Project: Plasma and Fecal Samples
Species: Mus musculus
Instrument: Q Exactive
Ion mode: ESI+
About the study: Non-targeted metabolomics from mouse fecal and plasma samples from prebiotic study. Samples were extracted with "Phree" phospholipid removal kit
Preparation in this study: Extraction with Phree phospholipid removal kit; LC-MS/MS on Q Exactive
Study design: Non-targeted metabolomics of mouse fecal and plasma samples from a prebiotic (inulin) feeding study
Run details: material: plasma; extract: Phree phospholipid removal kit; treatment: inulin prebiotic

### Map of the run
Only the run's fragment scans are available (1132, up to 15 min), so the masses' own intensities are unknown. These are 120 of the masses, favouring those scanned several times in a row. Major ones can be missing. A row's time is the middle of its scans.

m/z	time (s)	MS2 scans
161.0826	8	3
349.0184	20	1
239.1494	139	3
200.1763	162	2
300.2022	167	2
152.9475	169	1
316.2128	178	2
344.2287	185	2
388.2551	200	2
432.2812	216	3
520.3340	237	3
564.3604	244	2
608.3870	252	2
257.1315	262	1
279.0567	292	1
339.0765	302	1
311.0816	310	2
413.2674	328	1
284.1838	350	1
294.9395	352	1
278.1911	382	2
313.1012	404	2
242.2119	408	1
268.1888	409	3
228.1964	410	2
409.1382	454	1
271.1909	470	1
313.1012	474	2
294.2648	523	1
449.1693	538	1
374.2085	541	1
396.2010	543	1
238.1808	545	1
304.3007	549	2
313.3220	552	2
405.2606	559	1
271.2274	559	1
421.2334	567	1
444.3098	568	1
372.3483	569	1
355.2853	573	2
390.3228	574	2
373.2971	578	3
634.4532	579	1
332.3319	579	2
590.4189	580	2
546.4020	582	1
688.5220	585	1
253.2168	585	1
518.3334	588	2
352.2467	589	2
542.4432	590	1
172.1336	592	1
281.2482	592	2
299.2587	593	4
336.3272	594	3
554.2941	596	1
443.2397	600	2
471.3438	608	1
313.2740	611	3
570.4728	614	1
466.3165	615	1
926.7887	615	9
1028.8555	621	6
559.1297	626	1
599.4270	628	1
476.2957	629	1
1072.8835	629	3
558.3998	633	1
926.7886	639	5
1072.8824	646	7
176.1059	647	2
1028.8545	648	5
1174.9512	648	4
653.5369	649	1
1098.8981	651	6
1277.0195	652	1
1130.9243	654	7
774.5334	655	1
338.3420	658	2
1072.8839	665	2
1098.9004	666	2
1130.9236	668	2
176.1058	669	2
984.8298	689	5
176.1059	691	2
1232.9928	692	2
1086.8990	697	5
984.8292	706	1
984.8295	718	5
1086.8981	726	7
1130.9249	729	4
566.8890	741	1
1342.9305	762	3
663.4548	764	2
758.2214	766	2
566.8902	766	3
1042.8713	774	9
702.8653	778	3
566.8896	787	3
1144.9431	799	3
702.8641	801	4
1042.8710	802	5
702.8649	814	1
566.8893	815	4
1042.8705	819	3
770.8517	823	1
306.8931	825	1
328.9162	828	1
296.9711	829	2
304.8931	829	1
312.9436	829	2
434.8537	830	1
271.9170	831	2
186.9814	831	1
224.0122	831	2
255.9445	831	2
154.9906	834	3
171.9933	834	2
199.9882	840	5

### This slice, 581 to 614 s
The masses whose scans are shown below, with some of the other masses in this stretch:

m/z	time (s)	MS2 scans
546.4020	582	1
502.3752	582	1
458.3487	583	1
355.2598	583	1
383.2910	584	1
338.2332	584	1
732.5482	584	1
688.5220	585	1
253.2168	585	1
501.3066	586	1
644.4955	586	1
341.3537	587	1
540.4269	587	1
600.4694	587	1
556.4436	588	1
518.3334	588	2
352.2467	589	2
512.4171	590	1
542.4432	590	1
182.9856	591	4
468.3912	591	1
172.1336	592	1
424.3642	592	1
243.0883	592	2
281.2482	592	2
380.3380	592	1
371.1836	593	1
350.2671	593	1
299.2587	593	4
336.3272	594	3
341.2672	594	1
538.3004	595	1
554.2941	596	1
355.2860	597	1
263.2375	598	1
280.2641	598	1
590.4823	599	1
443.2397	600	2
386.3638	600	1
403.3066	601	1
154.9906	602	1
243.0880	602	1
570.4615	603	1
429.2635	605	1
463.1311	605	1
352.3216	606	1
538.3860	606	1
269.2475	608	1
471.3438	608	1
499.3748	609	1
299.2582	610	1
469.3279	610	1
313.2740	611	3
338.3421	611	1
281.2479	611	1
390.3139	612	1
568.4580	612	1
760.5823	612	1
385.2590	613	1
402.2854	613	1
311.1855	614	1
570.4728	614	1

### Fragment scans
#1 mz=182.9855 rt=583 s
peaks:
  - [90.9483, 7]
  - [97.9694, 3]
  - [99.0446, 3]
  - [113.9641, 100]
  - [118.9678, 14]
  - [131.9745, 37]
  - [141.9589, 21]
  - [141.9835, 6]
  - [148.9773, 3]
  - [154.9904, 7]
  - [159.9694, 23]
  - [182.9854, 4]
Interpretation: Likely inorganic or metal-containing ion.

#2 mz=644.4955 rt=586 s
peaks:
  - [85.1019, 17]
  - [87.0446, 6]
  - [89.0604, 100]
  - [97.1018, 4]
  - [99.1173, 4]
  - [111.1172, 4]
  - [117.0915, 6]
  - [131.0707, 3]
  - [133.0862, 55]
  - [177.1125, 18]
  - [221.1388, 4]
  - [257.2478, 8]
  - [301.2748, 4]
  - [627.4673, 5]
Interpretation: Assigned product ions: 177.1125 C8H17O4+, 133.0862 C6H13O3+, 89.0604 C4H9O2+, 85.1019 C6H13+. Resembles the [M+NH4]+ spectrum of Polidocanol (CCCCCCCCCCCCOCCOCCOCCOCCOCCOCCOCCOCCOCCO, m/z 600.4681); the precursor differs by +C2H4O. So [M+NH4]+ of C32H66O11. The scaffold is a hypothesis.

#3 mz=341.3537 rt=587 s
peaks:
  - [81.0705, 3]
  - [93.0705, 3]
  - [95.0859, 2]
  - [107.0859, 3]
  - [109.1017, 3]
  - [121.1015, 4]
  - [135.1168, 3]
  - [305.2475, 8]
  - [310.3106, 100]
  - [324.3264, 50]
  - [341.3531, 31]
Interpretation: Peaks explained: 324.3264 C21H42NO+, 310.3106 C20H40NO+. C21H45N2O+; most likely C21H44N2O as [M+H]+. No structure assigned. Likely class: Fatty Acyls.

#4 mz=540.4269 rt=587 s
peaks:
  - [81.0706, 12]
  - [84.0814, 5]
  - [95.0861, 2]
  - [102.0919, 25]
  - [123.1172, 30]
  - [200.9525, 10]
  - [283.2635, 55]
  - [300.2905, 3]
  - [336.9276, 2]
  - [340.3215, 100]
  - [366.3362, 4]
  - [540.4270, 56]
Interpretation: Peaks explained: 340.3215 C21H42NO2+, 283.2635 C18H35O2+. The ion is C31H58NO6+. Likely class: Fatty Acyls.

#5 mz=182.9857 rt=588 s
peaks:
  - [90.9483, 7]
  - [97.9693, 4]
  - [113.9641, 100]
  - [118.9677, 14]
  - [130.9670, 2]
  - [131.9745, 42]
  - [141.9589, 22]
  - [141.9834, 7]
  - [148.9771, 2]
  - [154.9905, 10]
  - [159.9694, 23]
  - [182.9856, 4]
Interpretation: Likely inorganic or metal-containing ion.

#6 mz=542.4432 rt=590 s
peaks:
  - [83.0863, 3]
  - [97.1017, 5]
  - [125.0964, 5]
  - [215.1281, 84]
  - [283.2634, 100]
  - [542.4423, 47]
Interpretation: Fragments: 283.2634 C18H35O2+, 215.1281 C11H19O4+, 97.1017 C7H13+. Tentative composition C31H60NO6+.

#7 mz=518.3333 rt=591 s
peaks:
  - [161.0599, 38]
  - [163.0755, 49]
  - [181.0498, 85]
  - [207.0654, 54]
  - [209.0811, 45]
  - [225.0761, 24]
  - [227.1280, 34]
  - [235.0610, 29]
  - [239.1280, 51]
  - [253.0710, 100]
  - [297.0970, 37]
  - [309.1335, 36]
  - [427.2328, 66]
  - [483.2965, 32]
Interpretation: Precursor loses H2O + NH3 to 483.2965. Fragments: 253.0710 C12H13O6+, 207.0654 C11H11O4+, 181.0498 C9H9O4+. C26H48NO9+; most likely C26H44O9 as [M+NH4]+. No structure assigned.

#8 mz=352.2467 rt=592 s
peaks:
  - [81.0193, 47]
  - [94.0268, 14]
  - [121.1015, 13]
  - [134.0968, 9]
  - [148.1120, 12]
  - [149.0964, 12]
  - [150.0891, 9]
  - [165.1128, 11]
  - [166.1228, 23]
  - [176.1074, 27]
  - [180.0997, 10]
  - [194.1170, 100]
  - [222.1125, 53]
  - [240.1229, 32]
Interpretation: Tentative composition C18H35NNaO4+. This scan alone may not settle the call.

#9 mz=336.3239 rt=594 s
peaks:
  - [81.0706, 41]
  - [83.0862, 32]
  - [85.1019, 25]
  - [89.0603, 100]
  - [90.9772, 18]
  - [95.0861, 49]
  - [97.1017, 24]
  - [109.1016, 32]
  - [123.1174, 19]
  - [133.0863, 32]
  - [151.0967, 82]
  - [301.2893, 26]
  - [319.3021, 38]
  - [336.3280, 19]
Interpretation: By mass alone: 133.0863 C6H13O3+, 109.1016 C8H13+, 95.0861 C7H11+, 89.0603 C4H9O2+, 81.0706 C6H9+. Commonly read as 133.0863 (polyethylene glycol unit), 89.0603 (polyethylene glycol unit), though other structures fit. Formula: undetermined. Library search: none.

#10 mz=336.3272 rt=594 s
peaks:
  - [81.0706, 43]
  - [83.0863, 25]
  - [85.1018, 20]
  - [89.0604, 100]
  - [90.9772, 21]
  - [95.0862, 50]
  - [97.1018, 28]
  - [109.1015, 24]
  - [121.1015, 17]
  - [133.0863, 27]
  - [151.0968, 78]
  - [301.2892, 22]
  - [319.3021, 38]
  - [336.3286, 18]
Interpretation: Precursor loses H2O + NH3 to 301.2892. Assigned ions: 97.1018 C7H13+, 95.0862 C7H11+, 83.0863 C6H11+, 81.0706 C6H9+. Tentative composition C22H42NO+.

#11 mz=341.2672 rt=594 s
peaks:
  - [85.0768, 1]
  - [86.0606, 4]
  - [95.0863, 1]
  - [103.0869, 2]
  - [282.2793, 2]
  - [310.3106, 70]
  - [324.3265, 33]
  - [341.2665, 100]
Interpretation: The ion is C18H38NaO4+. This ion alone may not settle the call.

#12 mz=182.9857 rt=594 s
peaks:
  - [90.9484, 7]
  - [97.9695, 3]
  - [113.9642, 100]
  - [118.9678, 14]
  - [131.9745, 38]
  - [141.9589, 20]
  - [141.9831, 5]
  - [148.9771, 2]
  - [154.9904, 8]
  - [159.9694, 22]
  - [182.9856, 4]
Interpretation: Likely inorganic or metal-containing ion.

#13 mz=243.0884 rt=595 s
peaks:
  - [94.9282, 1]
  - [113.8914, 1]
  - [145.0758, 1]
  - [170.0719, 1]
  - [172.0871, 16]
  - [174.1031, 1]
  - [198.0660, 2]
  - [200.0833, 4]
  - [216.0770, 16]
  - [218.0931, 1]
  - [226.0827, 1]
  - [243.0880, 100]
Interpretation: Precursor loses HCN to 216.0770, HNCO to 200.0833, CH3NO to 198.0660. Fragment formulas: 216.0770 C11H10N3O2+, 200.0833 C11H10N3O+, 198.0660 C11H8N3O+, 172.0871 C10H10N3+, 170.0719 C10H8N3+, 145.0758 C9H9N2+. [M+H]+ of C12H10N4O2, probably lumichrome, Cc1cc2nc3[nH]c(=O)[nH]c(=O)c3nc2cc1C. Likely class: Pteridines and derivatives.
Possible structures for C12H10N4O2 [M+H]+ (probability):
- lumichrome, Cc1cc2nc3[nH]c(=O)[nH]c(=O)c3nc2cc1C: 77%
- other: 23%

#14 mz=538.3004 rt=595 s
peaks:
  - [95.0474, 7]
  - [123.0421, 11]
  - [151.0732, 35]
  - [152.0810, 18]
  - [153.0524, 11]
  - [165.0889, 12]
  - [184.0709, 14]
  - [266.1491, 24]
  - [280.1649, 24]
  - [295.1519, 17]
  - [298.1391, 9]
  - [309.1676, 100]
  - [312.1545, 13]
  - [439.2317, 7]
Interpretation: Candidate ion formulas, none certain: C26H45NNaO9+, score 0.19. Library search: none.

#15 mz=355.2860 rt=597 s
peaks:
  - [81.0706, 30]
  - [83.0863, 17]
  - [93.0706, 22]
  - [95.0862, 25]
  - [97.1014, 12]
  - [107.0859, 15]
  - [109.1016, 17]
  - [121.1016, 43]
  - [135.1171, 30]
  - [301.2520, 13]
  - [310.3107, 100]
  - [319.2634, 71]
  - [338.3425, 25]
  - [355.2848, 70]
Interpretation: Peaks explained: 319.2634 C21H35O2+, 135.1171 C10H15+, 121.1016 C9H13+, 81.0706 C6H9+. The ion is C21H39O4+.

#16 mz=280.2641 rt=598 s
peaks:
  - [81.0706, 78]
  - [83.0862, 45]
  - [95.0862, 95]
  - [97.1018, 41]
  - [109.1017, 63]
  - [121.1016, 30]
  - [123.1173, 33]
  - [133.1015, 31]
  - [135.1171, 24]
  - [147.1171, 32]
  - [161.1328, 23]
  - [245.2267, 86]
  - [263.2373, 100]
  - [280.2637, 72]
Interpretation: Precursor loses NH3 to 263.2373, H2O + NH3 to 245.2267. Assigned product ions: 263.2373 C18H31O+, 245.2267 C18H29+, 109.1017 C8H13+, 95.0862 C7H11+, 83.0862 C6H11+, 81.0706 C6H9+. Tentatively the lipid FA 18:2 amide (C18H33NO, [M+H]+).

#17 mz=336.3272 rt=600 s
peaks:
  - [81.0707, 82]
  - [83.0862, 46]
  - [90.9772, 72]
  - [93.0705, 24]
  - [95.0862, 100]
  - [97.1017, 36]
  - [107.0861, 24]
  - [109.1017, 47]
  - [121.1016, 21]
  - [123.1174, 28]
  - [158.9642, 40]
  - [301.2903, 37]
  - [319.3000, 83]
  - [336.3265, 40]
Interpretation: Precursor loses NH3 to 319.3000, H2O + NH3 to 301.2903. Fragment formulas: 319.3000 C22H39O+, 95.0862 C7H11+. Tentatively the lipid FA 22:2 amide (C22H41NO, [M+H]+).

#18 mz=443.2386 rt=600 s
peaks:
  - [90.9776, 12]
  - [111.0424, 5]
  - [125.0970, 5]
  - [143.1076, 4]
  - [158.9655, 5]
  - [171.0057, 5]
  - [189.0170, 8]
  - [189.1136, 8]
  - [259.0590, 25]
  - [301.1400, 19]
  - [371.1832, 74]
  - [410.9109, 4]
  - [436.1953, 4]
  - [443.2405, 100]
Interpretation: By mass alone: 143.1076 C8H15O2+, 125.0970 C8H13O+. Formula: undetermined. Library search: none.

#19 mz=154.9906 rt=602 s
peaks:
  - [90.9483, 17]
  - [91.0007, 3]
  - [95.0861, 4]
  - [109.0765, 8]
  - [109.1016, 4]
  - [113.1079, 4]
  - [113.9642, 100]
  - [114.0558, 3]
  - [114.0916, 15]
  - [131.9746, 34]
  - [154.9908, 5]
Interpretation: Reads as iron adduct ion (FeC4H7N2O+).

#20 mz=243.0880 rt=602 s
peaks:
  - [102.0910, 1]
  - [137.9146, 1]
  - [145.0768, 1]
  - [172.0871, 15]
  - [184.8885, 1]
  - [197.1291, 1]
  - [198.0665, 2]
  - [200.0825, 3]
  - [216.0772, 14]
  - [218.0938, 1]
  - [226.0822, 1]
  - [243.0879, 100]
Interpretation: Precursor loses HCN to 216.0772, HNCO to 200.0825, CH3NO to 198.0665. Assigned product ions: 216.0772 C11H10N3O2+, 200.0825 C11H10N3O+, 172.0871 C10H10N3+. [M+H]+ of C12H10N4O2, probably lumichrome, Cc1cc2nc3[nH]c(=O)[nH]c(=O)c3nc2cc1C. Likely class: Pteridines and derivatives.
Possible structures for C12H10N4O2 [M+H]+ (probability):
- lumichrome, Cc1cc2nc3[nH]c(=O)[nH]c(=O)c3nc2cc1C: 77%
- other: 23%

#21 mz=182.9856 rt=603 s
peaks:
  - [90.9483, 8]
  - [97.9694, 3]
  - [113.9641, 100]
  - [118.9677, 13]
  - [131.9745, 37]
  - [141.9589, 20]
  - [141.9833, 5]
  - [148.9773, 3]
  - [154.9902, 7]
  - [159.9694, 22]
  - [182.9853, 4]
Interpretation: Likely inorganic or metal-containing ion.

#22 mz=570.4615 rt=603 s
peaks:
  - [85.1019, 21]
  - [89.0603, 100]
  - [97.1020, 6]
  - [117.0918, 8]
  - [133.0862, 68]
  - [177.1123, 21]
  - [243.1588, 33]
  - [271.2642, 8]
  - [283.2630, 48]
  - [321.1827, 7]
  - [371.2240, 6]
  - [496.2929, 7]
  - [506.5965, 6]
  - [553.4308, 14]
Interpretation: By mass alone: 133.0862 C6H13O3+, 117.0918 C6H13O2+, 97.1020 C7H13+, 89.0603 C4H9O2+, 85.1019 C6H13+. Commonly read as 133.0862 (polyethylene glycol unit), 89.0603 (polyethylene glycol unit), though other structures fit. Formula: undetermined. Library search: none.

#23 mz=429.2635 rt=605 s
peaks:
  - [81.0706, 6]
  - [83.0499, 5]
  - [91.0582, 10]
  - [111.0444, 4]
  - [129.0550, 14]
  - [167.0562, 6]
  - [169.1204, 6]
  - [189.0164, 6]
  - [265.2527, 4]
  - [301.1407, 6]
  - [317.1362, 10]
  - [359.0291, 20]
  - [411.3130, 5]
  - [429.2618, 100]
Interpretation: Likely siloxane background ion. This scan alone may not settle the call.

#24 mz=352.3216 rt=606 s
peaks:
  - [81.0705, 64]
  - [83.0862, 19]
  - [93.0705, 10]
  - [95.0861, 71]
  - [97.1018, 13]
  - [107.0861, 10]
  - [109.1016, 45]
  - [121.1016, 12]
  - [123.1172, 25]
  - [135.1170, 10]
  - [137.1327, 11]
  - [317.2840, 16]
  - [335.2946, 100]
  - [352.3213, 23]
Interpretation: Precursor loses NH3 to 335.2946, H2O + NH3 to 317.2840. Assigned ions: 335.2946 C22H39O2+, 95.0861 C7H11+. Tentatively the lipid FA 22:3 (C22H38O2, [M+NH4]+).

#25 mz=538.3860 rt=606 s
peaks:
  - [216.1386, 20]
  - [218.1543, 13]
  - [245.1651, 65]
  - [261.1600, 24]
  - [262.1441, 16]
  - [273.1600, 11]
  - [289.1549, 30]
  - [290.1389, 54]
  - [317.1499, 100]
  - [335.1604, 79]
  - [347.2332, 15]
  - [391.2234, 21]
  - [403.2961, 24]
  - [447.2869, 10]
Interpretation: Candidate ion formulas, none certain: C29H52N3O6+, score 0.17. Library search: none.

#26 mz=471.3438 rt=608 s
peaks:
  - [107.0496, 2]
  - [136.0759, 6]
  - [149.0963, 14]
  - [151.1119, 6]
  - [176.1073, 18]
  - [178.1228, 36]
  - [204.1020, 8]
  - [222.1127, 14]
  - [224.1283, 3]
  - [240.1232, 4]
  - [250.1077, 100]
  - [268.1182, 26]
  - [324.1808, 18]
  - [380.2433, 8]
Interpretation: Tentative composition C25H47N2O6+. This ion alone may not settle the call.

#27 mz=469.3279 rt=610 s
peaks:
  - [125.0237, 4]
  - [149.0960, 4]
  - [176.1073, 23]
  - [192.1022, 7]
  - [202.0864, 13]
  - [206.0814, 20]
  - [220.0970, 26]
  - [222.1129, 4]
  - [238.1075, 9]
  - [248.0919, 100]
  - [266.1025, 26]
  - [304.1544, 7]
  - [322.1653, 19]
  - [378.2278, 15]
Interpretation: Peaks explained: 248.0919 C13H14NO4+, 220.0970 C12H14NO3+. C25H45N2O6+; most likely C25H41NO6 as [M+NH4]+. No structure assigned.

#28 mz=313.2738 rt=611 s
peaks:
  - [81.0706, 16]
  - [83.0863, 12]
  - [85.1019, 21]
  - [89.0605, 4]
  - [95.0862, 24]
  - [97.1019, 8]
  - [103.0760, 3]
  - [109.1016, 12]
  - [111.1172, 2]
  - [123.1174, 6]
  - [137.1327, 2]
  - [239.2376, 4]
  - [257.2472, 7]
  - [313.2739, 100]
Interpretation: Assigned product ions: 95.0862 C7H11+, 85.1019 C6H13+, 83.0863 C6H11+, 81.0706 C6H9+. Likely the lipid MG 16:0 (C19H38O4, [M+H-H2O]+).

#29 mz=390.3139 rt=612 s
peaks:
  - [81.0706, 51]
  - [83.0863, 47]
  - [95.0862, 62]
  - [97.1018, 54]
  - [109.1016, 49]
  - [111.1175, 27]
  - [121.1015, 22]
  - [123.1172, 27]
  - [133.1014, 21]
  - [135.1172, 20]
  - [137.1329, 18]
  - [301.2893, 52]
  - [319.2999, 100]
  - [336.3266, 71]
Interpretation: By mass alone: 109.1016 C8H13+, 97.1018 C7H13+, 95.0862 C7H11+, 83.0863 C6H11+, 81.0706 C6H9+. Formula: undetermined. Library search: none.

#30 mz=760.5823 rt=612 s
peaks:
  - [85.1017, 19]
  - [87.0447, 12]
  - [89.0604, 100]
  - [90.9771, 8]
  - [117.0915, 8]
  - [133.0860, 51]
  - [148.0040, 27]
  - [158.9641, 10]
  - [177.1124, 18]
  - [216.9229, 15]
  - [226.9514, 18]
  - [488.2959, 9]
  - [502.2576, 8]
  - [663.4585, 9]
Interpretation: Assigned product ions: 133.0860 C6H13O3+, 89.0604 C4H9O2+. Tentative composition C38H82NO13+.

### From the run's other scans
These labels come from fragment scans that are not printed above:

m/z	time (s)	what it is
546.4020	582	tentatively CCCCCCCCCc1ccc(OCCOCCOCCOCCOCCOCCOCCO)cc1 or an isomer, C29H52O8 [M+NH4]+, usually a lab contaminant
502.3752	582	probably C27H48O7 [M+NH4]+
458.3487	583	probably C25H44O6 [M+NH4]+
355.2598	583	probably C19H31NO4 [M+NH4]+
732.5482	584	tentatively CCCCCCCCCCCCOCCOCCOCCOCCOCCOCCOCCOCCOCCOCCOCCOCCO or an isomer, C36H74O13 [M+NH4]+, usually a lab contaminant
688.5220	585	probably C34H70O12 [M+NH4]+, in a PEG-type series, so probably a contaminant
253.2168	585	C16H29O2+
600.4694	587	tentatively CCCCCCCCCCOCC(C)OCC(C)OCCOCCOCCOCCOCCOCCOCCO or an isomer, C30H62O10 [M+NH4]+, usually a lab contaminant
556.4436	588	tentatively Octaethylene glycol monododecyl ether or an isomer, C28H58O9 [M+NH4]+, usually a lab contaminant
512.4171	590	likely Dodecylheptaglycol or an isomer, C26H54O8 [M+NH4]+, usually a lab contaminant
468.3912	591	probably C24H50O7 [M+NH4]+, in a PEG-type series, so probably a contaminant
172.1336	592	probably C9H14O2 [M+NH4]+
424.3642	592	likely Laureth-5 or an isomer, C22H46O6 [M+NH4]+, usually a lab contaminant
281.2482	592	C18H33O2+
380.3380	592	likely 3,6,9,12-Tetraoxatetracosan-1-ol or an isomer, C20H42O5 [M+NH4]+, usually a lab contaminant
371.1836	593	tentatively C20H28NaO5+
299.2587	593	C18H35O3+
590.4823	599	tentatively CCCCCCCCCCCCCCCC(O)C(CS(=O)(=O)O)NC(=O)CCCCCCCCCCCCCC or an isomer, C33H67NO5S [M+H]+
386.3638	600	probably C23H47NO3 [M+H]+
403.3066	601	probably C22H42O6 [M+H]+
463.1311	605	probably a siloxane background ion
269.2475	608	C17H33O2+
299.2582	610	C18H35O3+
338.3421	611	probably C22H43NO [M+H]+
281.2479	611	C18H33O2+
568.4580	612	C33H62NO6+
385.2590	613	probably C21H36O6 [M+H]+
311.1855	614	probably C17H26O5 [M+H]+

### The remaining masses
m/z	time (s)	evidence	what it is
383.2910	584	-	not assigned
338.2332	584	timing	probably [M+H]+ of the molecule that gives 355.2598 (C19H31NO4)
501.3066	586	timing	probably [M+H]+ of the molecule that gives 518.3334 (C26H44O9)
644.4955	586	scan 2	probably C32H66O11 [M+NH4]+, in a PEG-type series, so probably a contaminant
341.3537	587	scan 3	probably C21H44N2O [M+H]+
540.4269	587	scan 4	C31H58NO6+
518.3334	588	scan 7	probably C26H44O9 [M+NH4]+
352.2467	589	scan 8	tentatively C18H35NNaO4+
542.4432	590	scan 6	tentatively C31H60NO6+
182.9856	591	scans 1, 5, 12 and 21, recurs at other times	probably an inorganic or metal-containing ion (perhaps background, or a peak's tail)
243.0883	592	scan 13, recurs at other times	likely lumichrome, C12H10N4O2 [M+H]+ (perhaps background, or a peak's tail)
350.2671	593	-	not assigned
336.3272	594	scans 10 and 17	tentatively FA 22:2 amide, C22H41NO [M+H]+, usually a lab contaminant
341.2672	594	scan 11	probably C18H38NaO4+
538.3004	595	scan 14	not assigned
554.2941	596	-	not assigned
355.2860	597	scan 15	C21H39O4+
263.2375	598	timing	probably [M+H-NH3]+ of the molecule that gives 280.2641 (tentatively FA 18:2 amide)
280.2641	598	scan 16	tentatively FA 18:2 amide, C18H33NO [M+H]+
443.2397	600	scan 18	not assigned
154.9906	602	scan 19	probably an iron adduct ion
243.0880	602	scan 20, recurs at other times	likely lumichrome, C12H10N4O2 [M+H]+ (perhaps background, or a peak's tail)
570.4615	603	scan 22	not assigned
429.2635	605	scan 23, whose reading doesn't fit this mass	not assigned
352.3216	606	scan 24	tentatively FA 22:3, C22H38O2 [M+NH4]+
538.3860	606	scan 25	not assigned
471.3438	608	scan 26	tentatively C25H47N2O6+
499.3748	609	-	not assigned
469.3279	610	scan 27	probably C25H41NO6 [M+NH4]+
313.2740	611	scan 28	likely MG 16:0, C19H38O4 [M+H-H2O]+
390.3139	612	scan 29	not assigned
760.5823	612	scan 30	tentatively C38H82NO13+
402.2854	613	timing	probably [M+NH4]+ of the molecule that gives 385.2590 (C21H36O6)
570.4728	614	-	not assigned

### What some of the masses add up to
- At 583 s, 2 masses probably come from one molecule, C19H31NO4: 355.2598 [M+NH4]+ and 338.2332 [M+H]+.
- At 588 s, 2 masses probably come from one molecule, C26H44O9: 518.3334 [M+NH4]+ and 501.3066 [M+H]+.
- At 598 s, 2 masses probably come from one molecule, tentatively FA 18:2 amide (C18H33NO): 280.2641 [M+H]+ and 263.2375 [M+H-NH3]+.
- At 613 s, 2 masses probably come from one molecule, C21H36O6: 385.2590 [M+H]+ and 402.2854 [M+NH4]+.